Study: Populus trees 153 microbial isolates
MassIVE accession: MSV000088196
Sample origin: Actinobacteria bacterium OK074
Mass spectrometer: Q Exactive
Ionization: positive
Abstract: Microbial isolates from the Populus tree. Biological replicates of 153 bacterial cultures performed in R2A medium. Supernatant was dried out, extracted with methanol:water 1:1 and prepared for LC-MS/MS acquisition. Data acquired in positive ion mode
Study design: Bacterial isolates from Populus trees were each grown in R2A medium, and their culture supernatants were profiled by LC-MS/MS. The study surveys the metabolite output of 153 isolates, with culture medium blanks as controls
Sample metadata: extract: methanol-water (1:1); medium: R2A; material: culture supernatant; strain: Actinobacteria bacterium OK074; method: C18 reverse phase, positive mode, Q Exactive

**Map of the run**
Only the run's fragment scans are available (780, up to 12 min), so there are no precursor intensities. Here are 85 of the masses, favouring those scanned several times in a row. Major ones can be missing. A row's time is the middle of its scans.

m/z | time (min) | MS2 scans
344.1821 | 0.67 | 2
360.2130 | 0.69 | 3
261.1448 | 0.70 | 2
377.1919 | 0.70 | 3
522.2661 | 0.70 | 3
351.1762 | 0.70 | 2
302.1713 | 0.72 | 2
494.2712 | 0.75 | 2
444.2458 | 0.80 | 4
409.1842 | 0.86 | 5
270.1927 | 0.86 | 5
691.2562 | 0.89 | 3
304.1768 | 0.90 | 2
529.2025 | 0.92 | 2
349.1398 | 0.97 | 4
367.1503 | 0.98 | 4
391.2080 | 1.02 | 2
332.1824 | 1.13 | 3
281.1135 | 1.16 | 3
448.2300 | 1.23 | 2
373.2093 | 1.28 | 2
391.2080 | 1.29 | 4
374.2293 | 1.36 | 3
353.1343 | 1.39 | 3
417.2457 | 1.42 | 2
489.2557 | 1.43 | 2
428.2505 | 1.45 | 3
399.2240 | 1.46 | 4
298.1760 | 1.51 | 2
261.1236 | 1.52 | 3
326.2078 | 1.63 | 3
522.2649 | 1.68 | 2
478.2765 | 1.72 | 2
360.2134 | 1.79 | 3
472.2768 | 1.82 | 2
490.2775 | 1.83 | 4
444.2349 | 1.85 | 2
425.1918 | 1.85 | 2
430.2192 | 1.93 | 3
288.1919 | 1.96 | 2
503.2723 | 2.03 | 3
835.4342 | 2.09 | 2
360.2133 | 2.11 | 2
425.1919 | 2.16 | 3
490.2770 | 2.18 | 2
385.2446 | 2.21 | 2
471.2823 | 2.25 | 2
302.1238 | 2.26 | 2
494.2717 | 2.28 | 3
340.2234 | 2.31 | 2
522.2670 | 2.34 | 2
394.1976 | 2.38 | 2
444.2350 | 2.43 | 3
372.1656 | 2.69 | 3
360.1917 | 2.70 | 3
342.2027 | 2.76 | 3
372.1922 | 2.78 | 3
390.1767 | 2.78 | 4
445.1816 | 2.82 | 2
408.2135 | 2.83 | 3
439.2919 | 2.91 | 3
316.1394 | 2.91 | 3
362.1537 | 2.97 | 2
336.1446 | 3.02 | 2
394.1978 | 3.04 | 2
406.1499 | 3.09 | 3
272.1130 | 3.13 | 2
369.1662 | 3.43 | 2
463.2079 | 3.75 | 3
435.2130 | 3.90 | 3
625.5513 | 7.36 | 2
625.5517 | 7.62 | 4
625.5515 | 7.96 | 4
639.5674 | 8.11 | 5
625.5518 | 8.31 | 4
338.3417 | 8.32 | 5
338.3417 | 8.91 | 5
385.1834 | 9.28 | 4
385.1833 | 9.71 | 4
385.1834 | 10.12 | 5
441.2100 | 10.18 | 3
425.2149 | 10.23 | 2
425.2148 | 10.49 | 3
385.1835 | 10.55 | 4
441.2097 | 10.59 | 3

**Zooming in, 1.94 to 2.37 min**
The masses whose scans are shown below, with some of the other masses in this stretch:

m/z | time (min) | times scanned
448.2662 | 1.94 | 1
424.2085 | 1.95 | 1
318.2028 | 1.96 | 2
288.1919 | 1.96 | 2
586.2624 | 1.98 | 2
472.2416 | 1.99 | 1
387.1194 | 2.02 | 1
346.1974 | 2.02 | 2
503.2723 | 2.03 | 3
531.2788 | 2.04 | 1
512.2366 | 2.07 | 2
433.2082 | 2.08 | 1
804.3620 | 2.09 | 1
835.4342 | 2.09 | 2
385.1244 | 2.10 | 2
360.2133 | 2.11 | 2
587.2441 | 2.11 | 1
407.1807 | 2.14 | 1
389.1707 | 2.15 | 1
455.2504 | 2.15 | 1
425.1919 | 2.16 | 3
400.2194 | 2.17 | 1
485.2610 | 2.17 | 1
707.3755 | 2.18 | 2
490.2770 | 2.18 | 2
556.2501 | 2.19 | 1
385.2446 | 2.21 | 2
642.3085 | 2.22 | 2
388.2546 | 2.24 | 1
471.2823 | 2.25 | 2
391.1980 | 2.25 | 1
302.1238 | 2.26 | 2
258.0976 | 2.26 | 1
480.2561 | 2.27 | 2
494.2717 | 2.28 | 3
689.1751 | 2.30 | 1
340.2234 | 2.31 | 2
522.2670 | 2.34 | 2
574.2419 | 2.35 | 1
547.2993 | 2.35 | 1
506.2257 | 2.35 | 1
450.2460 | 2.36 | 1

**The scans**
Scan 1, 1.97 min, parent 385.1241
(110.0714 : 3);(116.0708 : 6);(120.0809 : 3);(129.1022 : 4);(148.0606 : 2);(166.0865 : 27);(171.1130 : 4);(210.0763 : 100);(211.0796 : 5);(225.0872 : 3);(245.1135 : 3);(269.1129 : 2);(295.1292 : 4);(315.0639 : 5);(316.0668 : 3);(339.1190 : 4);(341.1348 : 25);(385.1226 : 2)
Ion C16H21N2O9+, likely [M+H]+ of C16H20N2O9; structure open. (p = 0.86). Class: Carboxylic acids and derivatives.
Peaks: 116.0708 C5H10NO2+; 166.0865 C9H12NO2+; 210.0763 C10H12NO4+; 341.1348 C15H21N2O7+ loss of CO2; 385.1226 precursor

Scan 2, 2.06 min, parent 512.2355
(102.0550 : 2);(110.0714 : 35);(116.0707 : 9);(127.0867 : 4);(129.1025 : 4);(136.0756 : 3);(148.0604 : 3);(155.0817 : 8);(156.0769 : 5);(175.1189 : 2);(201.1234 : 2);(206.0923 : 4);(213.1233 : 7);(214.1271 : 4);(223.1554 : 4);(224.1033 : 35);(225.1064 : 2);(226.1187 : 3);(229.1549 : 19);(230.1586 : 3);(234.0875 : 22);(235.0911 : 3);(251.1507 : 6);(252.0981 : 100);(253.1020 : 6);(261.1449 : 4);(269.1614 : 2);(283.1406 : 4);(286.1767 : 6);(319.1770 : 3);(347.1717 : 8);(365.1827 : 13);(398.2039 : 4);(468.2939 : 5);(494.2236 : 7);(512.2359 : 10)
Ion C22H34N5O9+, likely [M+H]+ of C22H33N5O9; structure open. (p = 0.96). Class: Polypeptides.
Peaks: 110.0714 C5H8N3+; 116.0707 C5H10NO2+; 155.0817 C7H11N2O2+; 156.0769 C6H10N3O2+; 213.1233 C10H17N2O3+; 223.1554 C11H19N4O+; 224.1033 C10H14N3O3+; 229.1549 C11H21N2O3+; 234.0875 C11H12N3O3+; 251.1507 C12H19N4O2+; 252.0981 C11H14N3O4+; 261.1449 C11H21N2O5+; 283.1406 C12H19N4O4+; 286.1767 C13H24N3O4+; 347.1717 C17H23N4O4+; 365.1827 C17H25N4O5+; 494.2236 C22H32N5O8+ loss of H2O; 512.2359 precursor

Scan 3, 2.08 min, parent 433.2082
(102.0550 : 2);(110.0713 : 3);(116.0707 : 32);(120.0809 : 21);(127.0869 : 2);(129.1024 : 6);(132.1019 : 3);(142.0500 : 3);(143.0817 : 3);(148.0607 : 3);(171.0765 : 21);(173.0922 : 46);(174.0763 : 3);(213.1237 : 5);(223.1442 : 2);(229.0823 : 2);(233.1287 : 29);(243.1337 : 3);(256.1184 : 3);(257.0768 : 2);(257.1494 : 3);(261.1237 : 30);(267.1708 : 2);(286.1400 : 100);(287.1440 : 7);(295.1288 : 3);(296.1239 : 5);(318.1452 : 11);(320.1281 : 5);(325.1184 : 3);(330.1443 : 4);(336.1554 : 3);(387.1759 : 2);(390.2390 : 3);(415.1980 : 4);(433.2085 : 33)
Ion C21H29N4O6+, likely [M+H]+ of C21H28N4O6; structure open. (p = 0.95). Class: Carboxylic acids and derivatives.
Possible structures for C21H28N4O6 [M+H]+ (probability): NC(Cc1ccccc1)C(=O)N1CC(O)CC1C(=O)NCC(=O)N1CCCC1C(=O)O (in silico), p=22%; other, p=78%
Peaks: 116.0707 C5H10NO2+; 171.0765 C7H11N2O3+; 173.0922 C7H13N2O3+; 213.1237 C10H17N2O3+; 233.1287 C13H17N2O2+; 261.1237 C14H17N2O3+; 286.1400 C12H20N3O5+; 296.1239 C13H18N3O5+; 318.1452 C16H20N3O4+; 320.1281 C20H18NO3+; 433.2085 precursor

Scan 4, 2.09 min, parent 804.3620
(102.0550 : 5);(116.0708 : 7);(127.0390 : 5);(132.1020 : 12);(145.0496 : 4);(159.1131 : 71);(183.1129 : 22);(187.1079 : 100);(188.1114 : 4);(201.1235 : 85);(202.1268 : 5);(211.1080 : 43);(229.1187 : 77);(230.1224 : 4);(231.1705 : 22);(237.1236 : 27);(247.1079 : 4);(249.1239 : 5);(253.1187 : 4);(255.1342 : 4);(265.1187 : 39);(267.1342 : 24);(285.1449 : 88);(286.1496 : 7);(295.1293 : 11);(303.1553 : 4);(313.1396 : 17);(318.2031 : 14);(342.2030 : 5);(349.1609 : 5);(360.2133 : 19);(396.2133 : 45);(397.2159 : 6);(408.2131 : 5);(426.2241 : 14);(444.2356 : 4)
Fragments with one fitting formula: 159.1131 C7H15N2O2+, 132.1020 C6H14NO2+, 116.0708 C5H10NO2+. Formula: undetermined. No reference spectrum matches.

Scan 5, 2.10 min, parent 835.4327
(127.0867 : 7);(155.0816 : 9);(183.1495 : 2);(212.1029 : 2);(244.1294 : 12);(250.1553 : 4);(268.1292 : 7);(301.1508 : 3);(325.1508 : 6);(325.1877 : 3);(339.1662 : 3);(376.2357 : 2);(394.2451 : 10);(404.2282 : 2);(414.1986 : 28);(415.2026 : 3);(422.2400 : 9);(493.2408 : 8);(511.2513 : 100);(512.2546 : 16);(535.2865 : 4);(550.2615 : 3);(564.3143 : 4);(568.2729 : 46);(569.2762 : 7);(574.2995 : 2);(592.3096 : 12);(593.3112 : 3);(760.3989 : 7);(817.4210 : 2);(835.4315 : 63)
Ion formula probably C37H59N10O12+. (p = 0.75).
Peaks: 127.0867 C6H11N2O+; 155.0816 C7H11N2O2+; 244.1294 C10H18N3O4+; 268.1292 C12H18N3O4+; 325.1508 C14H21N4O5+; 394.2451 C19H32N5O4+; 568.2729 C24H38N7O9+; 760.3989 C35H54N9O10+ loss of C2H5NO2; 835.4315 precursor

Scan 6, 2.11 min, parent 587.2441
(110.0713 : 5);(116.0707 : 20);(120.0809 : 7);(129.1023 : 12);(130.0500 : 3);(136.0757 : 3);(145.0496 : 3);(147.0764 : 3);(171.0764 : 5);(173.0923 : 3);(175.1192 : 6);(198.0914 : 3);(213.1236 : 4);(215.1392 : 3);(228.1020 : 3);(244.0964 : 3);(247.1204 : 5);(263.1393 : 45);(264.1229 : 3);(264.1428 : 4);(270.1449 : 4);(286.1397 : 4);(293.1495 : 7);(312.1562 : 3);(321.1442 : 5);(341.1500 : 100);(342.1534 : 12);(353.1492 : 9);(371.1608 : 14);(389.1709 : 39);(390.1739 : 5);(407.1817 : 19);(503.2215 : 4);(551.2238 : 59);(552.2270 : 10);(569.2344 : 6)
Ion formula probably C26H39N2O13+. (p = 0.61).
Peaks: 116.0707 C5H10NO2+; 171.0764 C7H11N2O3+; 263.1393 C14H19N2O3+; 293.1495 C15H21N2O4+; 321.1442 C16H21N2O5+; 389.1709 C20H25N2O6+; 407.1817 C20H27N2O7+; 551.2238 C26H35N2O11+ loss of 2 H2O; 569.2344 C26H37N2O12+ loss of H2O

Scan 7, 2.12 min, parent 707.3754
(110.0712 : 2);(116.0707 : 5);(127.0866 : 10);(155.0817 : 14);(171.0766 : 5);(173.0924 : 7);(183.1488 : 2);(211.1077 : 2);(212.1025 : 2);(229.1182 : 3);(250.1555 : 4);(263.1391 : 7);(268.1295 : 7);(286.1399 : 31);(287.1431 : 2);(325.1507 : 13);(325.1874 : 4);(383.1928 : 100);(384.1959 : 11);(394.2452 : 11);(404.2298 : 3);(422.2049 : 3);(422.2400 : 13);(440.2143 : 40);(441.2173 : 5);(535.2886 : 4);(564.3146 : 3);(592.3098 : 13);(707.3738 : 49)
Ion C32H51N8O10+, likely [M+H]+ of C32H50N8O10; structure open. (p = 0.90).
Peaks: 116.0707 C5H10NO2+; 127.0866 C6H11N2O+; 155.0817 C7H11N2O2+; 171.0766 C7H11N2O3+; 173.0924 C7H13N2O3+; 250.1555 C13H20N3O2+; 263.1391 C14H19N2O3+; 268.1295 C12H18N3O4+; 286.1399 C12H20N3O5+; 325.1507 C14H21N4O5+; 325.1874 C15H25N4O4+; 383.1928 C17H27N4O6+; 394.2452 C19H32N5O4+; 440.2143 C19H30N5O7+; 535.2886 C25H39N6O7+; 592.3098 C27H42N7O8+; 707.3738 precursor

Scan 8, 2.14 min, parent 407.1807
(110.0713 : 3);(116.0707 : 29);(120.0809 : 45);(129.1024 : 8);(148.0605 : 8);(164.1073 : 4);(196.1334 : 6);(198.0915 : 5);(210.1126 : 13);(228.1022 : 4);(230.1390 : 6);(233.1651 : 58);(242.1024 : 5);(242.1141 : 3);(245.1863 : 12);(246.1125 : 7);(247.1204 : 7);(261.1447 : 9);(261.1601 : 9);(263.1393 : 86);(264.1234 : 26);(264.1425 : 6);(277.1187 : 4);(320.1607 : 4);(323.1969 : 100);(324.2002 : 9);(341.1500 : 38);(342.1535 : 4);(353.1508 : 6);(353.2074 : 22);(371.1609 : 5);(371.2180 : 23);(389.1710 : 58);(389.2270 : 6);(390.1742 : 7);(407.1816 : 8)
Ion formula probably C20H27N2O7+. (p = 0.81).
Peaks: 116.0707 C5H10NO2+; 148.0605 C5H10NO4+; 164.1073 C10H14NO+; 196.1334 C11H18NO2+; 198.0915 C13H12NO+; 210.1126 C11H16NO3+; 230.1390 C11H20NO4+; 233.1651 C14H21N2O+; 242.1024 C11H16NO5+; 246.1125 C14H16NO3+; 261.1447 C11H21N2O5+; 261.1601 C15H21N2O2+; 263.1393 C14H19N2O3+; 264.1234 C14H18NO4+; 277.1187 C14H17N2O4+; 323.1969 C17H27N2O4+ loss of C3O3; 341.1500 C19H21N2O4+; 353.1508 C20H21N2O4+ loss of 3 H2O; 371.1609 C20H23N2O5+ loss of 2 H2O; 389.1710 C20H25N2O6+ loss of H2O; 407.1816 precursor

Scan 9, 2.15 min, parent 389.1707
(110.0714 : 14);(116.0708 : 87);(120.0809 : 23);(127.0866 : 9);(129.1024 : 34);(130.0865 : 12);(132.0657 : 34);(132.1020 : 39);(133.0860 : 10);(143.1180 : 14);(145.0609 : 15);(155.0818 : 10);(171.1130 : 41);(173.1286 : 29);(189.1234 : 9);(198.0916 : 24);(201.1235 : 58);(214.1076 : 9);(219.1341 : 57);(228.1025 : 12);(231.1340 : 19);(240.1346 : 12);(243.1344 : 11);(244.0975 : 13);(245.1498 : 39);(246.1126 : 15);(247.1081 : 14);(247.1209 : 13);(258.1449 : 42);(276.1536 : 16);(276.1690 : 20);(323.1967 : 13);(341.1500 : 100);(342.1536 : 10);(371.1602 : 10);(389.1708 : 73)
Ion formula probably C20H25N2O6+. (p = 0.60).
Peaks: 116.0708 C5H10NO2+; 127.0866 C6H11N2O+; 130.0865 C6H12NO2+; 132.0657 C5H10NO3+; 132.1020 C6H14NO2+; 133.0860 C6H13O3+; 143.1180 C7H15N2O+; 145.0609 C5H9N2O3+; 155.0818 C7H11N2O2+; 171.1130 C8H15N2O2+; 173.1286 C8H17N2O2+; 189.1234 C8H17N2O3+; 198.0916 C13H12NO+; 201.1235 C9H17N2O3+; 214.1076 C10H16NO4+; 219.1341 C9H19N2O4+; 228.1025 C14H14NO2+; 231.1340 C10H19N2O4+; 243.1344 C11H19N2O4+; 244.0975 C14H14NO3+; 246.1126 C14H16NO3+; 247.1081 C13H15N2O3+; 247.1209 C14H17NO3+•; 341.1500 C19H21N2O4+ loss of CH4O2; 371.1602 C20H23N2O5+ loss of H2O; 389.1708 precursor

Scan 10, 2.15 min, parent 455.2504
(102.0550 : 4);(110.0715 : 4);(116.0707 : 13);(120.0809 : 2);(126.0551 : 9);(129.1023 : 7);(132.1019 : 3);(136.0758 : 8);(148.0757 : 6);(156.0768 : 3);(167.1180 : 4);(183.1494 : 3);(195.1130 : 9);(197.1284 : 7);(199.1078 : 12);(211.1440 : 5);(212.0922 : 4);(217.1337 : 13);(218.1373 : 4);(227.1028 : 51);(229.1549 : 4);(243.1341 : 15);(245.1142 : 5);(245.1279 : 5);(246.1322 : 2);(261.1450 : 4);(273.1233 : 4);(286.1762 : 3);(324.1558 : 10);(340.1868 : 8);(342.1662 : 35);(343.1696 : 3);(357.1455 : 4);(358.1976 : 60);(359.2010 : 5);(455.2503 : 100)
Ion C21H35N4O7+, likely [M+H]+ of C21H34N4O7; structure open. (p = 0.99). Class: Polypeptides.
Peaks: 102.0550 C4H8NO2+; 110.0715 C5H8N3+; 116.0707 C5H10NO2+; 126.0551 C6H8NO2+; 132.1019 C6H14NO2+; 136.0758 C8H10NO+; 148.0757 C9H10NO+; 156.0768 C6H10N3O2+; 167.1180 C9H15N2O+; 183.1494 C10H19N2O+; 195.1130 C10H15N2O2+; 197.1284 C10H17N2O2+; 199.1078 C9H15N2O3+; 211.1440 C11H19N2O2+; 212.0922 C10H14NO4+; 217.1337 C13H17N2O+; 227.1028 C10H15N2O4+; 229.1549 C11H21N2O3+; 243.1341 C11H19N2O4+; 245.1142 C10H17N2O5+; 245.1279 C14H17N2O2+; 261.1450 C11H21N2O5+; 286.1762 C13H24N3O4+; 324.1558 C15H22N3O5+; 340.1868 C16H26N3O5+; 342.1662 C15H24N3O6+; 358.1976 C16H28N3O6+ loss of C5H7NO; 455.2503 precursor

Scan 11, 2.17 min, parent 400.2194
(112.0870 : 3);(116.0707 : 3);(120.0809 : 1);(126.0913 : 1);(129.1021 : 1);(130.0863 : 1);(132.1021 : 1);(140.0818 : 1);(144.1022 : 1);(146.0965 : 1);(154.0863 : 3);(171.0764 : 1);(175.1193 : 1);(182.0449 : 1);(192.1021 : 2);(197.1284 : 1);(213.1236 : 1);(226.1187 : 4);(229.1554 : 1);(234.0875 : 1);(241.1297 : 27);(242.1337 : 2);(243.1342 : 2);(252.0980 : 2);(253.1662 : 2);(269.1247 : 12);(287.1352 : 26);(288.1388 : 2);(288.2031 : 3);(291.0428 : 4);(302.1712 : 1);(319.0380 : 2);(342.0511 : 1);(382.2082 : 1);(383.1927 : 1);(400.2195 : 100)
Ion formula probably C17H30N5O6+. This ion alone may not settle the call. (p = 0.72).
Peaks: 112.0870 C5H10N3+; 116.0707 C5H10NO2+; 144.1022 C7H14NO2+; 154.0863 C8H12NO2+; 175.1193 C6H15N4O2+; 192.1021 C11H14NO2+; 197.1284 C10H17N2O2+; 226.1187 C10H16N3O3+; 229.1554 C11H21N2O3+; 241.1297 C10H17N4O3+; 252.0980 C11H14N3O4+; 253.1662 C12H21N4O2+; 269.1247 C11H17N4O4+; 287.1352 C11H19N4O5+; 288.2031 C12H26N5O3+; 302.1712 C13H24N3O5+ loss of C4H6N2O; 400.2195 precursor

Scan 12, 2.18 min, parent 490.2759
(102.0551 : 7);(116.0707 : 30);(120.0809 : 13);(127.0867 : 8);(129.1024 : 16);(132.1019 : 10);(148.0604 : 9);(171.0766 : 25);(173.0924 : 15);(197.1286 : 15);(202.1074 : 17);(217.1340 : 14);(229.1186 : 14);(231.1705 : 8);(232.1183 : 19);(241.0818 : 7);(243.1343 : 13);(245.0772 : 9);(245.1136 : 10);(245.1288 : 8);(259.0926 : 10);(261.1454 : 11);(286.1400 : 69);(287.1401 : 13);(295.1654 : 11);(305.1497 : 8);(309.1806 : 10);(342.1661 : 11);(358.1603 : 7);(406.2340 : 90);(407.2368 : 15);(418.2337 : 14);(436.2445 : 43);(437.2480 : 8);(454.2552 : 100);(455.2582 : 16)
Ion formula probably C22H40N3O9+. This scan alone may not settle the call. (p = 0.73).
Peaks: 102.0551 C4H8NO2+; 116.0707 C5H10NO2+; 127.0867 C6H11N2O+; 132.1019 C6H14NO2+; 148.0604 C5H10NO4+; 171.0766 C7H11N2O3+; 173.0924 C7H13N2O3+; 197.1286 C10H17N2O2+; 202.1074 C9H16NO4+; 217.1340 C13H17N2O+; 229.1186 C10H17N2O4+; 231.1705 C11H23N2O3+; 232.1183 C10H18NO5+; 241.0818 C10H13N2O5+; 243.1343 C11H19N2O4+; 245.0772 C9H13N2O6+; 245.1136 C10H17N2O5+; 245.1288 C14H17N2O2+; 259.0926 C10H15N2O6+; 261.1454 C11H21N2O5+; 286.1400 C12H20N3O5+; 295.1654 C15H23N2O4+; 309.1806 C16H25N2O4+; 342.1661 C15H24N3O6+; 358.1603 C15H24N3O7+; 406.2340 C21H32N3O5+; 418.2337 C22H32N3O5+; 436.2445 C22H34N3O6+ loss of 3 H2O; 454.2552 C22H36N3O7+ loss of 2 H2O

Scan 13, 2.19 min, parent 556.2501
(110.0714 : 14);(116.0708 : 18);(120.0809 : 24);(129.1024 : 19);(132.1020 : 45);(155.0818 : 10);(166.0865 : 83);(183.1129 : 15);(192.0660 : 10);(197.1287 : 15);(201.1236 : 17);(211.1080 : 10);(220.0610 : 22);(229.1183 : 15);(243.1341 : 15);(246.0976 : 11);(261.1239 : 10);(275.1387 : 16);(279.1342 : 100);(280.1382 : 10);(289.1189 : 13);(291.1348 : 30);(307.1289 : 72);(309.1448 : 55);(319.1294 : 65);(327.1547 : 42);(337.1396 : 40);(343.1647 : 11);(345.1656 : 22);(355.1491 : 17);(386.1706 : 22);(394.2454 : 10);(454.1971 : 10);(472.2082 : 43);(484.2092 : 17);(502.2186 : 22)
Ion formula probably C25H38N3O11+. This ion alone may not settle the call. (p = 0.88).
Peaks: 110.0714 C5H8N3+; 116.0708 C5H10NO2+; 132.1020 C6H14NO2+; 155.0818 C7H11N2O2+; 166.0865 C9H12NO2+; 183.1129 C9H15N2O2+; 192.0660 C10H10NO3+; 197.1287 C10H17N2O2+; 201.1236 C9H17N2O3+; 211.1080 C10H15N2O3+; 220.0610 C11H10NO4+; 229.1183 C10H17N2O4+; 243.1341 C11H19N2O4+; 246.0976 C10H16NO6+; 261.1239 C14H17N2O3+; 275.1387 C15H19N2O3+; 279.1342 C14H19N2O4+; 289.1189 C15H17N2O4+; 291.1348 C15H19N2O4+; 307.1289 C15H19N2O5+; 309.1448 C15H21N2O5+; 319.1294 C16H19N2O5+; 327.1547 C15H23N2O6+; 337.1396 C16H21N2O6+; 343.1647 C19H23N2O4+; 345.1656 C15H25N2O7+; 355.1491 C16H23N2O7+; 394.2454 C21H34N2O5+•; 454.1971 C24H28N3O6+; 472.2082 C24H30N3O7+; 484.2092 C25H30N3O7+; 502.2186 C25H32N3O8+ loss of 3 H2O

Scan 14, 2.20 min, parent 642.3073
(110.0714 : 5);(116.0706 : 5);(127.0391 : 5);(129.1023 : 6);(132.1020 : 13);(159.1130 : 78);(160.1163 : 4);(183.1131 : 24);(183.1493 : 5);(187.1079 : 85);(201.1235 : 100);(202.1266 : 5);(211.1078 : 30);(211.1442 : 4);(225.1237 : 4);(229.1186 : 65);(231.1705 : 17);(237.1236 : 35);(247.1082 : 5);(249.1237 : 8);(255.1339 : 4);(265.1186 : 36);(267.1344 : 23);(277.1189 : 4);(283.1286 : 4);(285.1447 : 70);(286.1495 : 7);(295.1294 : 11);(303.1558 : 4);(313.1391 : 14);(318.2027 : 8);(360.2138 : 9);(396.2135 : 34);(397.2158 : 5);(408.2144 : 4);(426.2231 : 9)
Fragments with one fitting formula: 159.1130 C7H15N2O2+, 132.1020 C6H14NO2+, 110.0714 C5H8N3+. Tentative formulas, best first: C26H48N3O15+ 0.12. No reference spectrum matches.

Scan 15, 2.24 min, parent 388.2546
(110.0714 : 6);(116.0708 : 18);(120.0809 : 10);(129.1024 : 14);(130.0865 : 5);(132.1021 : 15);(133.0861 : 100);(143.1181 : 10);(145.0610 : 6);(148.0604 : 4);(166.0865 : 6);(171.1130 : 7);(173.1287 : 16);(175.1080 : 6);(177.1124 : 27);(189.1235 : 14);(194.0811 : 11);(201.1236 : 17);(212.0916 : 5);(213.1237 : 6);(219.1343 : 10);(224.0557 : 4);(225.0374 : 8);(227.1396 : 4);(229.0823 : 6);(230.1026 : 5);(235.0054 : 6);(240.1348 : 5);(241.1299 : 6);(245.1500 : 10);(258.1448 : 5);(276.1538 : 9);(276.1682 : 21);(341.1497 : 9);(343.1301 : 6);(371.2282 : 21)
Likely Octaethylene glycol, OCCOCCOCCOCCOCCOCCOCCOCCO (C16H34O9, [M+NH4]+). This scan alone may not settle the call. (p = 0.78).
Possible structures for C16H34O9 [M+NH4]+ (probability): Octaethylene glycol, OCCOCCOCCOCCOCCOCCOCCOCCO, p=78%; other, p=22%
Peaks: 133.0861 C6H13O3+ (piece *CCOCCOCCO); 166.0865 C9H12NO2+; 177.1124 C8H17O4+ (piece *CCOCCOCCOCCO); 194.0811 C10H12NO3+; 212.0916 C10H14NO4+; 371.2282 C16H35O9+ loss of NH3

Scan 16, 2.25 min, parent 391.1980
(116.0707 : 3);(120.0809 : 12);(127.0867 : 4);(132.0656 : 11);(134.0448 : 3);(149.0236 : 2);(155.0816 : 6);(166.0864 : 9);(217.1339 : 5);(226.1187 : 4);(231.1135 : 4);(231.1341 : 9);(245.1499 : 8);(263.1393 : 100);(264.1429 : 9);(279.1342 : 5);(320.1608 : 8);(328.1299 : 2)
Ion C19H27N4O5+, likely [M+H]+ of C19H26N4O5; structure open. (p = 0.96). Class: Polypeptides.
Possible structures for C19H26N4O5 [M+H]+ (probability): CC(N)C(=O)NCC(=O)N1CCCC1C(=O)NC(Cc1ccccc1)C(=O)O (in silico), p=22%; other, p=78%
Peaks: 132.0656 C5H10NO3+; 155.0816 C7H11N2O2+; 166.0864 C9H12NO2+; 217.1339 C13H17N2O+; 226.1187 C10H16N3O3+; 231.1135 C13H15N2O2+; 231.1341 C10H19N2O4+; 245.1499 C11H21N2O4+; 263.1393 C14H19N2O3+; 279.1342 C14H19N2O4+; 320.1608 C16H22N3O4+ loss of C3H5NO

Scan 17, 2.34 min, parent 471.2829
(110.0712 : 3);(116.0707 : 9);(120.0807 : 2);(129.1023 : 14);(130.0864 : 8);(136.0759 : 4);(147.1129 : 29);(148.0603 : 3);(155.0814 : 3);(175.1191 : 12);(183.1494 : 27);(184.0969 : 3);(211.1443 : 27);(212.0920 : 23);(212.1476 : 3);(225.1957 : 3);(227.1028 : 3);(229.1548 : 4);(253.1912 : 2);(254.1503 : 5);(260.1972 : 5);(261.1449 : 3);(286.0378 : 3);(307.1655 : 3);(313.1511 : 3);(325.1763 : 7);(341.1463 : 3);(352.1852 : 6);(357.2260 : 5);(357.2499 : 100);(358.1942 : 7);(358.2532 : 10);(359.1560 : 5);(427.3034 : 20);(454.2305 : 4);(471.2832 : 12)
Ion C22H39N4O7+, likely [M+H]+ of C22H38N4O7; structure open. (p = 0.80).
Peaks: 116.0707 C5H10NO2+; 130.0864 C6H12NO2+; 147.1129 C6H15N2O2+; 175.1191 C6H15N4O2+; 183.1494 C10H19N2O+; 211.1443 C11H19N2O2+; 212.0920 C10H14NO4+; 229.1548 C11H21N2O3+; 254.1503 C12H20N3O3+; 260.1972 C12H26N3O3+; 325.1763 C16H25N2O5+; 357.2499 C17H33N4O4+; 359.1560 C14H23N4O7+; 471.2832 precursor

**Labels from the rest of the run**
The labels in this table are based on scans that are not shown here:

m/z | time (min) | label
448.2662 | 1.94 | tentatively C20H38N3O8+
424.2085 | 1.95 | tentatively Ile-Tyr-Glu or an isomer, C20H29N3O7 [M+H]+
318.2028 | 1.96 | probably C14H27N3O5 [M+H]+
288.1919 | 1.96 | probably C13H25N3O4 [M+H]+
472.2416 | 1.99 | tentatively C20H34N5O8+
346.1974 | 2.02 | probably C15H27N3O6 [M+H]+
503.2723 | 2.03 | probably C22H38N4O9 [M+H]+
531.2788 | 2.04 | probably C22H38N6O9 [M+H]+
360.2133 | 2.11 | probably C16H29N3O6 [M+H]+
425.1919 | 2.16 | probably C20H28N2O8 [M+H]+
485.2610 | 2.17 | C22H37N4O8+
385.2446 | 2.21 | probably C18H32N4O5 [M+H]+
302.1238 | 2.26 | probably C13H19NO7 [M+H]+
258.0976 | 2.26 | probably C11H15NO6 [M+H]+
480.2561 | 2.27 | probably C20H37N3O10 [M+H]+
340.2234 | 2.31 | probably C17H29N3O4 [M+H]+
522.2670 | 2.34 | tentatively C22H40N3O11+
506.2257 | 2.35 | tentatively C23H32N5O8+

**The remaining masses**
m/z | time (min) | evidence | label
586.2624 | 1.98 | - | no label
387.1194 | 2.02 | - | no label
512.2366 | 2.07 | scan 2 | probably C22H33N5O9 [M+H]+
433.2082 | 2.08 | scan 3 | probably C21H28N4O6 [M+H]+
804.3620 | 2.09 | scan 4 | no label
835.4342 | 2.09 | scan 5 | tentatively C37H59N10O12+
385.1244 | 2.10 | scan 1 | probably C16H20N2O9 [M+H]+
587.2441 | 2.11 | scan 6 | tentatively C26H39N2O13+
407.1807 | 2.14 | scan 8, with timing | probably [M+H-H2O]+ of the molecule that gives 425.1919 (C20H28N2O8)
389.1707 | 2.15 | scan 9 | tentatively C20H25N2O6+
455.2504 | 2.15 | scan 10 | probably C21H34N4O7 [M+H]+
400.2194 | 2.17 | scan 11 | tentatively C17H30N5O6+
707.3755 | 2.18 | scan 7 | probably C32H50N8O10 [M+H]+
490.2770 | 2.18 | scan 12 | tentatively C22H40N3O9+
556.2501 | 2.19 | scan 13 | tentatively C25H38N3O11+
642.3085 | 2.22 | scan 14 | no label
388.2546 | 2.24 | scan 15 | likely Octaethylene glycol, C16H34O9 [M+NH4]+, usually a lab contaminant
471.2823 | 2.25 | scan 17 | probably C22H38N4O7 [M+H]+
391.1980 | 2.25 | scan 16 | probably C19H26N4O5 [M+H]+
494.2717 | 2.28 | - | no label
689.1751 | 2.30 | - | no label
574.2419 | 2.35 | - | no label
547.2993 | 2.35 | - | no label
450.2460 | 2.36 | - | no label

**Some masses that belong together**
- At 2.16 min, 2 masses probably come from one molecule, C20H28N2O8: 425.1919 [M+H]+ and 407.1807 [M+H-H2O]+.